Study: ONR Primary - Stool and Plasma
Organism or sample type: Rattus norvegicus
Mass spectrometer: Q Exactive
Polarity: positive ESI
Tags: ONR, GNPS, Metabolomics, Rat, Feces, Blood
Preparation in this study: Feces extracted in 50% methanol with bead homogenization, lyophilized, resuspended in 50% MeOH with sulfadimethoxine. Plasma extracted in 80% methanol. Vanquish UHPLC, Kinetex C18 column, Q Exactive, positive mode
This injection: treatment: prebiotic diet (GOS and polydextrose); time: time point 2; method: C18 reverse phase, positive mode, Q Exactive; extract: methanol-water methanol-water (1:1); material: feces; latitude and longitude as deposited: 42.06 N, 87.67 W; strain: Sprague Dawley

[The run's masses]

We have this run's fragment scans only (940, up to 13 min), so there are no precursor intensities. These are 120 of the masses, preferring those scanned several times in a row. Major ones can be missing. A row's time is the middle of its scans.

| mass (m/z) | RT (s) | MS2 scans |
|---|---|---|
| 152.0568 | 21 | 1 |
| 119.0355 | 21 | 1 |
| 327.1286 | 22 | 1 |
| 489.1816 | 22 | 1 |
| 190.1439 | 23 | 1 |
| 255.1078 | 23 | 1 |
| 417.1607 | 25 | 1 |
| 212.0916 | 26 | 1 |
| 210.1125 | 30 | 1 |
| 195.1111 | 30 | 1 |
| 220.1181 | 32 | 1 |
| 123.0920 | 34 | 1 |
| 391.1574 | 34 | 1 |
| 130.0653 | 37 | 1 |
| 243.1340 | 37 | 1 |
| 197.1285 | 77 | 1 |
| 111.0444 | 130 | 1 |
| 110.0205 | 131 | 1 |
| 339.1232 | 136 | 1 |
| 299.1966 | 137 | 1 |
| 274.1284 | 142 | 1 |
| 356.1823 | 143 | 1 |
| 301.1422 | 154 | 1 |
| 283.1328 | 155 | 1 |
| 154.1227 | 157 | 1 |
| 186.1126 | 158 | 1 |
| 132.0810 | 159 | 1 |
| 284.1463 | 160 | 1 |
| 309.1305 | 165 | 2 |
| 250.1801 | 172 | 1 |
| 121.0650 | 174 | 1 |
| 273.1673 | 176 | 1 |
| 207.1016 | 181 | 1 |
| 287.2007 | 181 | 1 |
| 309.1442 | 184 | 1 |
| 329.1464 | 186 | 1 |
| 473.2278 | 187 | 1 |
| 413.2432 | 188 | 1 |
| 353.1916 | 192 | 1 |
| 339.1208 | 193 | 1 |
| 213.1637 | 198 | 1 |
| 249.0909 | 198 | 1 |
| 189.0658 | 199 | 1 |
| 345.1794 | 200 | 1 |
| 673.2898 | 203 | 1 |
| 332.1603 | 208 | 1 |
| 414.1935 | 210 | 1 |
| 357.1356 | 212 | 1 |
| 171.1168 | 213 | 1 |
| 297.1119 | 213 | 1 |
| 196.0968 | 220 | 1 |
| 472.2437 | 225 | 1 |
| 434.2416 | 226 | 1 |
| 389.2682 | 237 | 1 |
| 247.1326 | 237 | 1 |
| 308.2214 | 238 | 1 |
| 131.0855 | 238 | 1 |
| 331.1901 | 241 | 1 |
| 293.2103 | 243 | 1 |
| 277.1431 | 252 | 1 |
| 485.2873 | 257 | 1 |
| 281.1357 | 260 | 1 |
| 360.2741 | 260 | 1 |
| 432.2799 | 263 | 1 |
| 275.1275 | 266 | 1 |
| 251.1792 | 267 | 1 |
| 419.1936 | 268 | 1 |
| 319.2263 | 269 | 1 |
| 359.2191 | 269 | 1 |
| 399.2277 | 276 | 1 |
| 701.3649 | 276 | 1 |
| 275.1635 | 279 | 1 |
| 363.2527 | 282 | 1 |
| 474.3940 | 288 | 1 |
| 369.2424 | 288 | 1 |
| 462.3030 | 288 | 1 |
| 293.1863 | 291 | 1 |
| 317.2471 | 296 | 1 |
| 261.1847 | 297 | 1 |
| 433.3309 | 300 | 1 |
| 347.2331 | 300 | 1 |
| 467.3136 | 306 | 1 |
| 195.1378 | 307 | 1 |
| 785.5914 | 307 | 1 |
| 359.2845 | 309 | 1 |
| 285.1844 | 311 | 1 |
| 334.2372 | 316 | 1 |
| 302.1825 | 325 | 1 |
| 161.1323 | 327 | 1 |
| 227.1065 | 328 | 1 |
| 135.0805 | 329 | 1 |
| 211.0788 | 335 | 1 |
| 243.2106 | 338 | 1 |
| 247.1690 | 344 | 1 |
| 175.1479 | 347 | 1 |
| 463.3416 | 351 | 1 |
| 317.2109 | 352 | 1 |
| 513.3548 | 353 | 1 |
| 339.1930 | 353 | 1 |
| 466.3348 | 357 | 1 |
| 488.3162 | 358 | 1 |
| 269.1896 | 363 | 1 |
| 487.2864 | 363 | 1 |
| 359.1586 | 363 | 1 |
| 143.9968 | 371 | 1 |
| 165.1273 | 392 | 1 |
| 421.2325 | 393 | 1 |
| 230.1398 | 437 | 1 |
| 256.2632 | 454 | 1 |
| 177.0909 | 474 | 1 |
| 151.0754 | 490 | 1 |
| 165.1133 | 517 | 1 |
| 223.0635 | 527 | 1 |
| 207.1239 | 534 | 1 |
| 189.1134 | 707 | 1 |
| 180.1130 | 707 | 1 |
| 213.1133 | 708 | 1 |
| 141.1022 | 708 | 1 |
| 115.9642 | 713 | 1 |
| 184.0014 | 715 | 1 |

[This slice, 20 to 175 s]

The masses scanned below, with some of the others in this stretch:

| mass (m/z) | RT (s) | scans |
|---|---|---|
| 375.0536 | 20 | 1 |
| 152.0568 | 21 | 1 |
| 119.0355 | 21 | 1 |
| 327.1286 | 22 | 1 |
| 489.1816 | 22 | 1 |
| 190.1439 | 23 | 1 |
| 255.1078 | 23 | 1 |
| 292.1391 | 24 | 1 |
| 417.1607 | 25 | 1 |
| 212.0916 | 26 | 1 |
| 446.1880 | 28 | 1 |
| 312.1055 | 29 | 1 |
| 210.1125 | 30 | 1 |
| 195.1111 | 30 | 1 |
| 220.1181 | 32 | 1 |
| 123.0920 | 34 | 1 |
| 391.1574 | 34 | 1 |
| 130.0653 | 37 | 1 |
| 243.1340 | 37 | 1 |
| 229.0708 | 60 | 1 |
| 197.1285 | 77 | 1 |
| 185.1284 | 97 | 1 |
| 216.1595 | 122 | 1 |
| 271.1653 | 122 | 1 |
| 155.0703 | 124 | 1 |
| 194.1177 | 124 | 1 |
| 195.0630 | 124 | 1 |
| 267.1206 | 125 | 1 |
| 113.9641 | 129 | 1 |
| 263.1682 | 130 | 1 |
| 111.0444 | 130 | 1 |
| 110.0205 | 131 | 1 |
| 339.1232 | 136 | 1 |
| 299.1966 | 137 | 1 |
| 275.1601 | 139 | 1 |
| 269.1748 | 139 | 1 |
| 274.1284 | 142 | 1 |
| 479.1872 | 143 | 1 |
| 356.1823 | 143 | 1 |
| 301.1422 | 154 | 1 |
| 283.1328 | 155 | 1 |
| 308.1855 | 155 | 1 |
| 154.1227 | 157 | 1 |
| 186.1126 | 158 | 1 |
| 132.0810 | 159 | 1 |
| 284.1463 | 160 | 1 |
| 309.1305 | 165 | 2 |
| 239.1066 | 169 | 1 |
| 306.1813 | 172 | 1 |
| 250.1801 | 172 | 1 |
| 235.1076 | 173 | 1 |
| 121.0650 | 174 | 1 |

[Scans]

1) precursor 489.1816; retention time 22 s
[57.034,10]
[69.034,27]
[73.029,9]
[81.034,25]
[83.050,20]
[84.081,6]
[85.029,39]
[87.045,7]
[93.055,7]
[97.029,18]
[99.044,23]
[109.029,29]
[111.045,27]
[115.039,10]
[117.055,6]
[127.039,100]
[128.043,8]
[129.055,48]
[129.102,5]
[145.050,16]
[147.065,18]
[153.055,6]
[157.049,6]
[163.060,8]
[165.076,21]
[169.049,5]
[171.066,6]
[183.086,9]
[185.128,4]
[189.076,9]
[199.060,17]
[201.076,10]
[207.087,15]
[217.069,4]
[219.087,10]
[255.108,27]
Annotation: Composition C18H33O15+; not identified further.
Assigned peaks: 255.108 C9H19O8+ | 219.087 C9H15O6+ | 207.087 C8H15O6+ | 201.076 C9H13O5+ | 199.060 C9H11O5+ | 189.076 C8H13O5+ | 183.086 C6H15O6+ | 171.066 C8H11O4+ | 169.049 C8H9O4+ | 165.076 C6H13O5+ | 163.060 C6H11O5+ | 157.049 C7H9O4+ | 153.055 C8H9O3+ | 147.065 C6H11O4+ | 145.050 C6H9O4+ | 129.055 C6H9O3+ | 127.039 C6H7O3+ | 117.055 C5H9O3+ | 115.039 C5H7O3+ | 111.045 C6H7O2+ | 109.029 C6H5O2+ | 99.044 C5H7O2+ | 97.029 C5H5O2+ | 93.055 C3H9O3+ | 87.045 C4H7O2+ | 85.029 C4H5O2+ | 83.050 C5H7O+ | 81.034 C5H5O+ | 73.029 C3H5O2+ | 69.034 C4H5O+ | 57.034 C3H5O+

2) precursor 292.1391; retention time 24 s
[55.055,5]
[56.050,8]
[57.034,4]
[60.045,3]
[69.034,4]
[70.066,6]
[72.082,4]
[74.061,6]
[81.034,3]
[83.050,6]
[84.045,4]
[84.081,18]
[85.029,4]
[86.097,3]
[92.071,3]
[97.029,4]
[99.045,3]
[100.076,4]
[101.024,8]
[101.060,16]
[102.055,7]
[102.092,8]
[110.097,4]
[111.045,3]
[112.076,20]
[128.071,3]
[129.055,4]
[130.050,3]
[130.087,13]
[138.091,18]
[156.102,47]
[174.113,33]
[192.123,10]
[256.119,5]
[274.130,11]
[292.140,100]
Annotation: Composition C12H22NO7+; not identified further.
Assigned peaks: 292.140 C12H22NO7+ (precursor) | 256.119 C12H18NO5+ | 192.123 C8H18NO4+ | 174.113 C8H16NO3+ | 156.102 C8H14NO2+ | 138.091 C8H12NO+ | 130.087 C6H12NO2+ | 130.050 C5H8NO3+ | 129.055 C6H9O3+ | 128.071 C6H10NO2+ | 112.076 C6H10NO+ | 111.045 C6H7O2+ | 110.097 C7H12N+ | 102.092 C5H12NO+ | 102.055 C4H8NO2+ | 101.060 C5H9O2+ | 101.024 C4H5O3+ | 100.076 C5H10NO+ | 99.045 C5H7O2+ | 97.029 C5H5O2+ | 92.071 C3H10NO2+ | 86.097 C5H12N+ | 85.029 C4H5O2+ | 84.081 C5H10N+ | 84.045 C4H6NO+ | 83.050 C5H7O+ | 81.034 C5H5O+ | 74.061 C3H8NO+ | 72.082 C4H10N+ | 70.066 C4H8N+ | 69.034 C4H5O+ | 60.045 C2H6NO+ | 57.034 C3H5O+ | 56.050 C3H6N+ | 55.055 C4H7+

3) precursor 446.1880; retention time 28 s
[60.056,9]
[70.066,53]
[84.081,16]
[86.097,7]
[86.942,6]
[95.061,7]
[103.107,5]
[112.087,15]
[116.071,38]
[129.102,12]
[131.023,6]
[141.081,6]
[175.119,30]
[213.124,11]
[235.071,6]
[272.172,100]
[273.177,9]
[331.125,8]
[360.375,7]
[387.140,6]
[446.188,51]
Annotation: Ion C17H28N5O9+, likely [M+H]+ of C17H27N5O9; structure open. Class: Carboxylic acids and derivatives.
Assigned peaks: 446.188 C17H28N5O9+ (precursor) | 387.140 C16H23N2O9+ | 331.125 C12H19N4O7+ | 272.172 C11H22N5O3+ | 235.071 C11H11N2O4+ | 213.124 C10H17N2O3+ | 175.119 C6H15N4O2+ | 129.102 C6H13N2O+ | 116.071 C5H10NO2+ | 112.087 C5H10N3+ | 95.061 C5H7N2+ | 86.097 C5H12N+ | 84.081 C5H10N+ | 70.066 C4H8N+

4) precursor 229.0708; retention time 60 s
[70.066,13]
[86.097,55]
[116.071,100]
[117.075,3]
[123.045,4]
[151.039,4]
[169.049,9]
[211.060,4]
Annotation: No confident match or formula.

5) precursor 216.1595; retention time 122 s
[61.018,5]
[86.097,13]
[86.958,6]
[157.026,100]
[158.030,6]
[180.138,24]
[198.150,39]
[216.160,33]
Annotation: Ion formula probably C11H22NO3+.

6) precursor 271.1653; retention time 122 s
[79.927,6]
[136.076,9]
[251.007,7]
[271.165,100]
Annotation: Ion formula probably C13H23N2O4+. A better scan would help confirm this.

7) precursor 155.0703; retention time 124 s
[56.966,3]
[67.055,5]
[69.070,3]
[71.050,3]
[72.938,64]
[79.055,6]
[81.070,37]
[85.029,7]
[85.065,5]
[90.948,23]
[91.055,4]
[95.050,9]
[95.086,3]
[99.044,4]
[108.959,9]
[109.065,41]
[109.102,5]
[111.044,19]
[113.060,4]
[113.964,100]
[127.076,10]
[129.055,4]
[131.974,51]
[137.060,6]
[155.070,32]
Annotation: Composition C8H11O3+; not identified further. Some main peaks are unassigned, so the spectrum may be mixed.

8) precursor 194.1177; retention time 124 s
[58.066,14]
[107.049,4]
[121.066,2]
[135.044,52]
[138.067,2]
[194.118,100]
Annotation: Tentatively (4-carboxyphenyl)methyl-trimethylazanium, C[N+](C)(C)Cc1ccc(C(=O)O)cc1 (C11H16NO2, [M]+).
Ranked candidates for C11H16NO2 [M]+: (4-carboxyphenyl)methyl-trimethylazanium, C[N+](C)(C)Cc1ccc(C(=O)O)cc1: 58% | (3-carboxyphenyl)methyl-trimethylazanium, C[N+](C)(C)Cc1cccc(C(=O)O)c1: 6% | none of these: 36%
Assigned peaks: 194.118 C11H16NO2+ (precursor) | 135.044 C8H7O2+ | 107.049 C7H7O+ | 58.066 C3H8N+

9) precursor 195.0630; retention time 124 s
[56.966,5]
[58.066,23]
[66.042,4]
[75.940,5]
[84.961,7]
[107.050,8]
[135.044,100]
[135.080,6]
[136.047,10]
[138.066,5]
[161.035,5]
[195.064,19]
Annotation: Ion formula probably C8H12NaO4+. This ion alone may not settle the call.
Assigned peaks: 195.064 C8H12NaO4+ (precursor) | 135.044 C8H7O2+ | 107.050 C7H7O+

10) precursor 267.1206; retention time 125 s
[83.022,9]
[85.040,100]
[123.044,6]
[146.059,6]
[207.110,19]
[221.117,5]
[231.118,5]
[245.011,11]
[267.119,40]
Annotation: Composition C12H20NaO5+; not identified further. This ion alone may not settle the call. Some main peaks are unassigned, so the spectrum may be mixed.

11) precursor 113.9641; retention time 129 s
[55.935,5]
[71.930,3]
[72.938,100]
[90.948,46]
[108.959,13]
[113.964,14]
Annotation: Probably not a sample metabolite as such: iron adduct ion, FeC2H4NO+.

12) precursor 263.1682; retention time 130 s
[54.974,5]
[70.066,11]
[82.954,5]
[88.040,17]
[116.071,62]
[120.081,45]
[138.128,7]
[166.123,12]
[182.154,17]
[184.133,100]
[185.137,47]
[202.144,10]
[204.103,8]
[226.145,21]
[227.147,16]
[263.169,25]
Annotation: Ion C12H24NO5+, likely [M+H]+ of C12H23NO5; structure open. What was isolated is the M+1 isotope of that ion.

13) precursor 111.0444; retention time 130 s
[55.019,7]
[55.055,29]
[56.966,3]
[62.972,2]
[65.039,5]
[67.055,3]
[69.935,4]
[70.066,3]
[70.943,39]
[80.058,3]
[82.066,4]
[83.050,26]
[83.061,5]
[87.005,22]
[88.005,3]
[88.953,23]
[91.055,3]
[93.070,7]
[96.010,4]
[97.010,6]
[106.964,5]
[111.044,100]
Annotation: Composition C6H7O2+; not identified further.

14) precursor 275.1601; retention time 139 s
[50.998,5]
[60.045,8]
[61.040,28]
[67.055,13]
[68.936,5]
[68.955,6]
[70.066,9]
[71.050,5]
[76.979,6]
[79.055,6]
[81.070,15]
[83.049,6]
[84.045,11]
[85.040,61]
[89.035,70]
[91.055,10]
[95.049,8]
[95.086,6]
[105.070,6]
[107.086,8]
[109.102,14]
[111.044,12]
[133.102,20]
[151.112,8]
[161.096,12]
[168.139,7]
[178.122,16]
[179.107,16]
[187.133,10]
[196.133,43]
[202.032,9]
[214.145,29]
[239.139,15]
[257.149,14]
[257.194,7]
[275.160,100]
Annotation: Ion formula probably C12H23N2O5+.
Assigned peaks: 275.160 C12H23N2O5+ (precursor) | 257.149 C12H21N2O4+ | 239.139 C12H19N2O3+ | 214.145 C11H20NO3+ | 196.133 C11H18NO2+ | 187.133 C10H19O3+ | 179.107 C11H15O2+ | 178.122 C11H16NO+ | 168.139 C10H18NO+ | 161.096 C11H13O+ | 151.112 C10H15O+ | 133.102 C10H13+ | 111.044 C6H7O2+ | 109.102 C8H13+ | 107.086 C8H11+ | 105.070 C8H9+ | 95.086 C7H11+ | 95.049 C6H7O+ | 91.055 C7H7+ | 89.035 C2H5N2O2+ | 85.040 C3H5N2O+ | 84.045 C4H6NO+ | 83.049 C5H7O+ | 81.070 C6H9+ | 79.055 C6H7+ | 71.050 C4H7O+ | 70.066 C4H8N+ | 67.055 C5H7+ | 60.045 C2H6NO+

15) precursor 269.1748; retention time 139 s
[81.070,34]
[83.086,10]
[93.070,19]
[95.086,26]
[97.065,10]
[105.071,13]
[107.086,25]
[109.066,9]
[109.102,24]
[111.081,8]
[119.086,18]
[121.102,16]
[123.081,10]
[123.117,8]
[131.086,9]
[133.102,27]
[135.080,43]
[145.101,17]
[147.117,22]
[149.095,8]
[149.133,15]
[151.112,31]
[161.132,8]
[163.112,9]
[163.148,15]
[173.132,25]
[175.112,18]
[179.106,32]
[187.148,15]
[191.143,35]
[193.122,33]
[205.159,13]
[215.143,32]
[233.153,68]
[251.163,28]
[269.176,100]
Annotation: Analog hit: Dihydroartemisinin | CC1CCC2C(C)C(O)OC3OC4(C)CCC1C32OO4 | [M+H-H2O]+ | delta +2.0157 | +H2. That gives C15H25O4+. Treat the relationship as a lead only.
Assigned peaks: 269.176 C15H25O4+ (precursor) | 233.153 C15H21O2+ | 215.143 C15H19O+ | 205.159 C14H21O+ | 193.122 C12H17O2+ | 191.143 C13H19O+ | 187.148 C14H19+ | 175.112 C12H15O+ | 173.132 C13H17+ | 163.148 C12H19+ | 163.112 C11H15O+ | 161.132 C12H17+ | 151.112 C10H15O+ | 149.133 C11H17+ | 149.095 C10H13O+ | 147.117 C11H15+ | 145.101 C11H13+ | 135.080 C9H11O+ | 133.102 C10H13+ | 131.086 C10H11+ | 123.117 C9H15+ | 123.081 C8H11O+ | 121.102 C9H13+ | 119.086 C9H11+ | 111.081 C7H11O+ | 109.102 C8H13+ | 109.066 C7H9O+ | 107.086 C8H11+ | 105.071 C8H9+ | 97.065 C6H9O+ | 95.086 C7H11+ | 93.070 C7H9+ | 83.086 C6H11+ | 81.070 C6H9+

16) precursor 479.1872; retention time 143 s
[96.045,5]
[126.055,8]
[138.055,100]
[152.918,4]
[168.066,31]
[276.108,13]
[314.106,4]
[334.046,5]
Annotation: Composition C19H31N2O12+; not identified further. Class: Organooxygen compounds.
Ranked candidates for C19H32N2O13 [M+H-H2O]+: beta-MurNAc-(1->4)-GlcpNAc, CC(=O)NC1C(O)OC(CO)C(OC2OC(CO)C(O)C(OC(C)C(=O)O)C2NC(C)=O)C1O: 12% | (NAG)(NAM)-None, CC(=O)NC1C(OC2C(CO)OC(O)C(NC(C)=O)C2OC(C)C(=O)O)OC(CO)C(O)C1O: 10% | none of these: 78%
Assigned peaks: 276.108 C11H18NO7+ | 168.066 C8H10NO3+ | 138.055 C7H8NO2+ | 126.055 C6H8NO2+ | 96.045 C5H6NO+

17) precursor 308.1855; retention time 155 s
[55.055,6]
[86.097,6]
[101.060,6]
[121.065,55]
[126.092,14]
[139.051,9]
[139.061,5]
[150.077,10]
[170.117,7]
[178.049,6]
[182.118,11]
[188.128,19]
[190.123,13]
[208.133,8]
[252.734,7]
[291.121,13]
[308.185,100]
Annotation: Composition C17H26NO4+; not identified further.
Assigned peaks: 308.185 C17H26NO4+ (precursor) | 208.133 C12H18NO2+ | 190.123 C12H16NO+ | 188.128 C9H18NO3+ | 182.118 C10H16NO2+ | 170.117 C9H16NO2+ | 150.077 C5H12NO4+ | 126.092 C7H12NO+ | 121.065 C8H9O+ | 101.060 C5H9O2+ | 86.097 C5H12N+ | 55.055 C4H7+

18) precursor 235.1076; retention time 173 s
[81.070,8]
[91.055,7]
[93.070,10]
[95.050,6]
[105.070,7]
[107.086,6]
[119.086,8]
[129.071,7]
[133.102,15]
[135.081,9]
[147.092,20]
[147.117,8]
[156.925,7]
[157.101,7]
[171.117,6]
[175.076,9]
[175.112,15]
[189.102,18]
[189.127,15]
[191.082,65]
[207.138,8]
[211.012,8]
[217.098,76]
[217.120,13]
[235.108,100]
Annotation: Ion C12H15N2O3+, likely [M+H]+ of C12H14N2O3; structure open.
Ranked candidates for C12H14N2O3 [M+H]+: 4-(2-hydroxyethyl)-6,7-dimethyl-1H-quinoxaline-2,3-dione, Cc1cc2[nH]c(=O)c(=O)n(CCO)c2cc1C: 29% | none of these: 71%
Assigned peaks: 235.108 C12H15N2O3+ (precursor) | 217.098 C12H13N2O2+ | 191.082 C10H11N2O2+ | 189.102 C11H13N2O+ | 175.076 C11H11O2+ | 147.117 C11H15+ | 147.092 C9H11N2+ | 135.081 C9H11O+ | 133.102 C10H13+ | 119.086 C9H11+ | 107.086 C8H11+ | 105.070 C8H9+ | 95.050 C6H7O+ | 93.070 C7H9+ | 91.055 C7H7+ | 81.070 C6H9+

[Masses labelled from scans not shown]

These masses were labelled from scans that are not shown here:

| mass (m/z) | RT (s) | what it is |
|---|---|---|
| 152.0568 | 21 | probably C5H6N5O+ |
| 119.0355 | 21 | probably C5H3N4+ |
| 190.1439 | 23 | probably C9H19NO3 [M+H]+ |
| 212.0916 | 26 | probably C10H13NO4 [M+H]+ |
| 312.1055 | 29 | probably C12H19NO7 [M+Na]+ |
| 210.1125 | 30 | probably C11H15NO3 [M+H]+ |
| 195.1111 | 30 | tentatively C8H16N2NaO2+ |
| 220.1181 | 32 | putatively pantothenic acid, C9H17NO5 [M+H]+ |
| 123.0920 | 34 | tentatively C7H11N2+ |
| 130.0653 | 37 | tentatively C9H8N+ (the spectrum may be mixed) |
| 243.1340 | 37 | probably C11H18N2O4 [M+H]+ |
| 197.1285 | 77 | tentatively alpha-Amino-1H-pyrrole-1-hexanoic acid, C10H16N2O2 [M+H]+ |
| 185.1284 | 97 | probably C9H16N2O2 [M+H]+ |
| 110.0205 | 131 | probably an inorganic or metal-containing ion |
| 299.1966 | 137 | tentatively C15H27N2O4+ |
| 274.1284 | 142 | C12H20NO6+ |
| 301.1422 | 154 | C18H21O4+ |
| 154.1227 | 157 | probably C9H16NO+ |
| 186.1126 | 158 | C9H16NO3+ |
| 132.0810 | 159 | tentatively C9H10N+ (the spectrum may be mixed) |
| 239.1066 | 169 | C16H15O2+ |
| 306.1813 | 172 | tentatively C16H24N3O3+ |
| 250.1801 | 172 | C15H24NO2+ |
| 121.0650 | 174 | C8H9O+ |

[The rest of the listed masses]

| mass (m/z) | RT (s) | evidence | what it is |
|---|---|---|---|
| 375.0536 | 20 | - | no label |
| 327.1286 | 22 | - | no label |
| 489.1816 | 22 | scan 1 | C18H33O15+ |
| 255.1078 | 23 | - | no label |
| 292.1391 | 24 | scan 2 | C12H22NO7+ |
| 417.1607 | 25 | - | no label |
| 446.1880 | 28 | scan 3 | probably C17H27N5O9 [M+H]+ |
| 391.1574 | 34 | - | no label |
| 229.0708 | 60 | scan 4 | no label |
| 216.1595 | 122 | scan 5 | tentatively C11H22NO3+ |
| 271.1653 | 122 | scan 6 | tentatively C13H23N2O4+ |
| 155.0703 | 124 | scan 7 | probably C8H11O3+ (the spectrum may be mixed) |
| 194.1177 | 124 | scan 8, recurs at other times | tentatively (4-carboxyphenyl)methyl-trimethylazanium, C11H16NO2 [M]+, usually a lab contaminant (perhaps background, or a peak's tail) |
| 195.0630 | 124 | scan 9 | tentatively C8H12NaO4+ |
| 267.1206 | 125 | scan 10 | probably C12H20NaO5+ (the spectrum may be mixed) |
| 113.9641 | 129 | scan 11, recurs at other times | probably an iron adduct ion (perhaps background, or a peak's tail) |
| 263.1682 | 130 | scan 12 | perhaps an isotope peak of C12H24NO5+ |
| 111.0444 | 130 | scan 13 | probably C6H7O2+ |
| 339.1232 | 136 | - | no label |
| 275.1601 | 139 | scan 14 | tentatively C12H23N2O5+ |
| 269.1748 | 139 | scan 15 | C15H25O4+ |
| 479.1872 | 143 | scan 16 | C19H31N2O12+ |
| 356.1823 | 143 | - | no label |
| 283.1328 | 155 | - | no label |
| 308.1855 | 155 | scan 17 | C17H26NO4+ |
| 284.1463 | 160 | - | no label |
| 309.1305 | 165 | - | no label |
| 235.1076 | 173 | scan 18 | probably C12H14N2O3 [M+H]+ |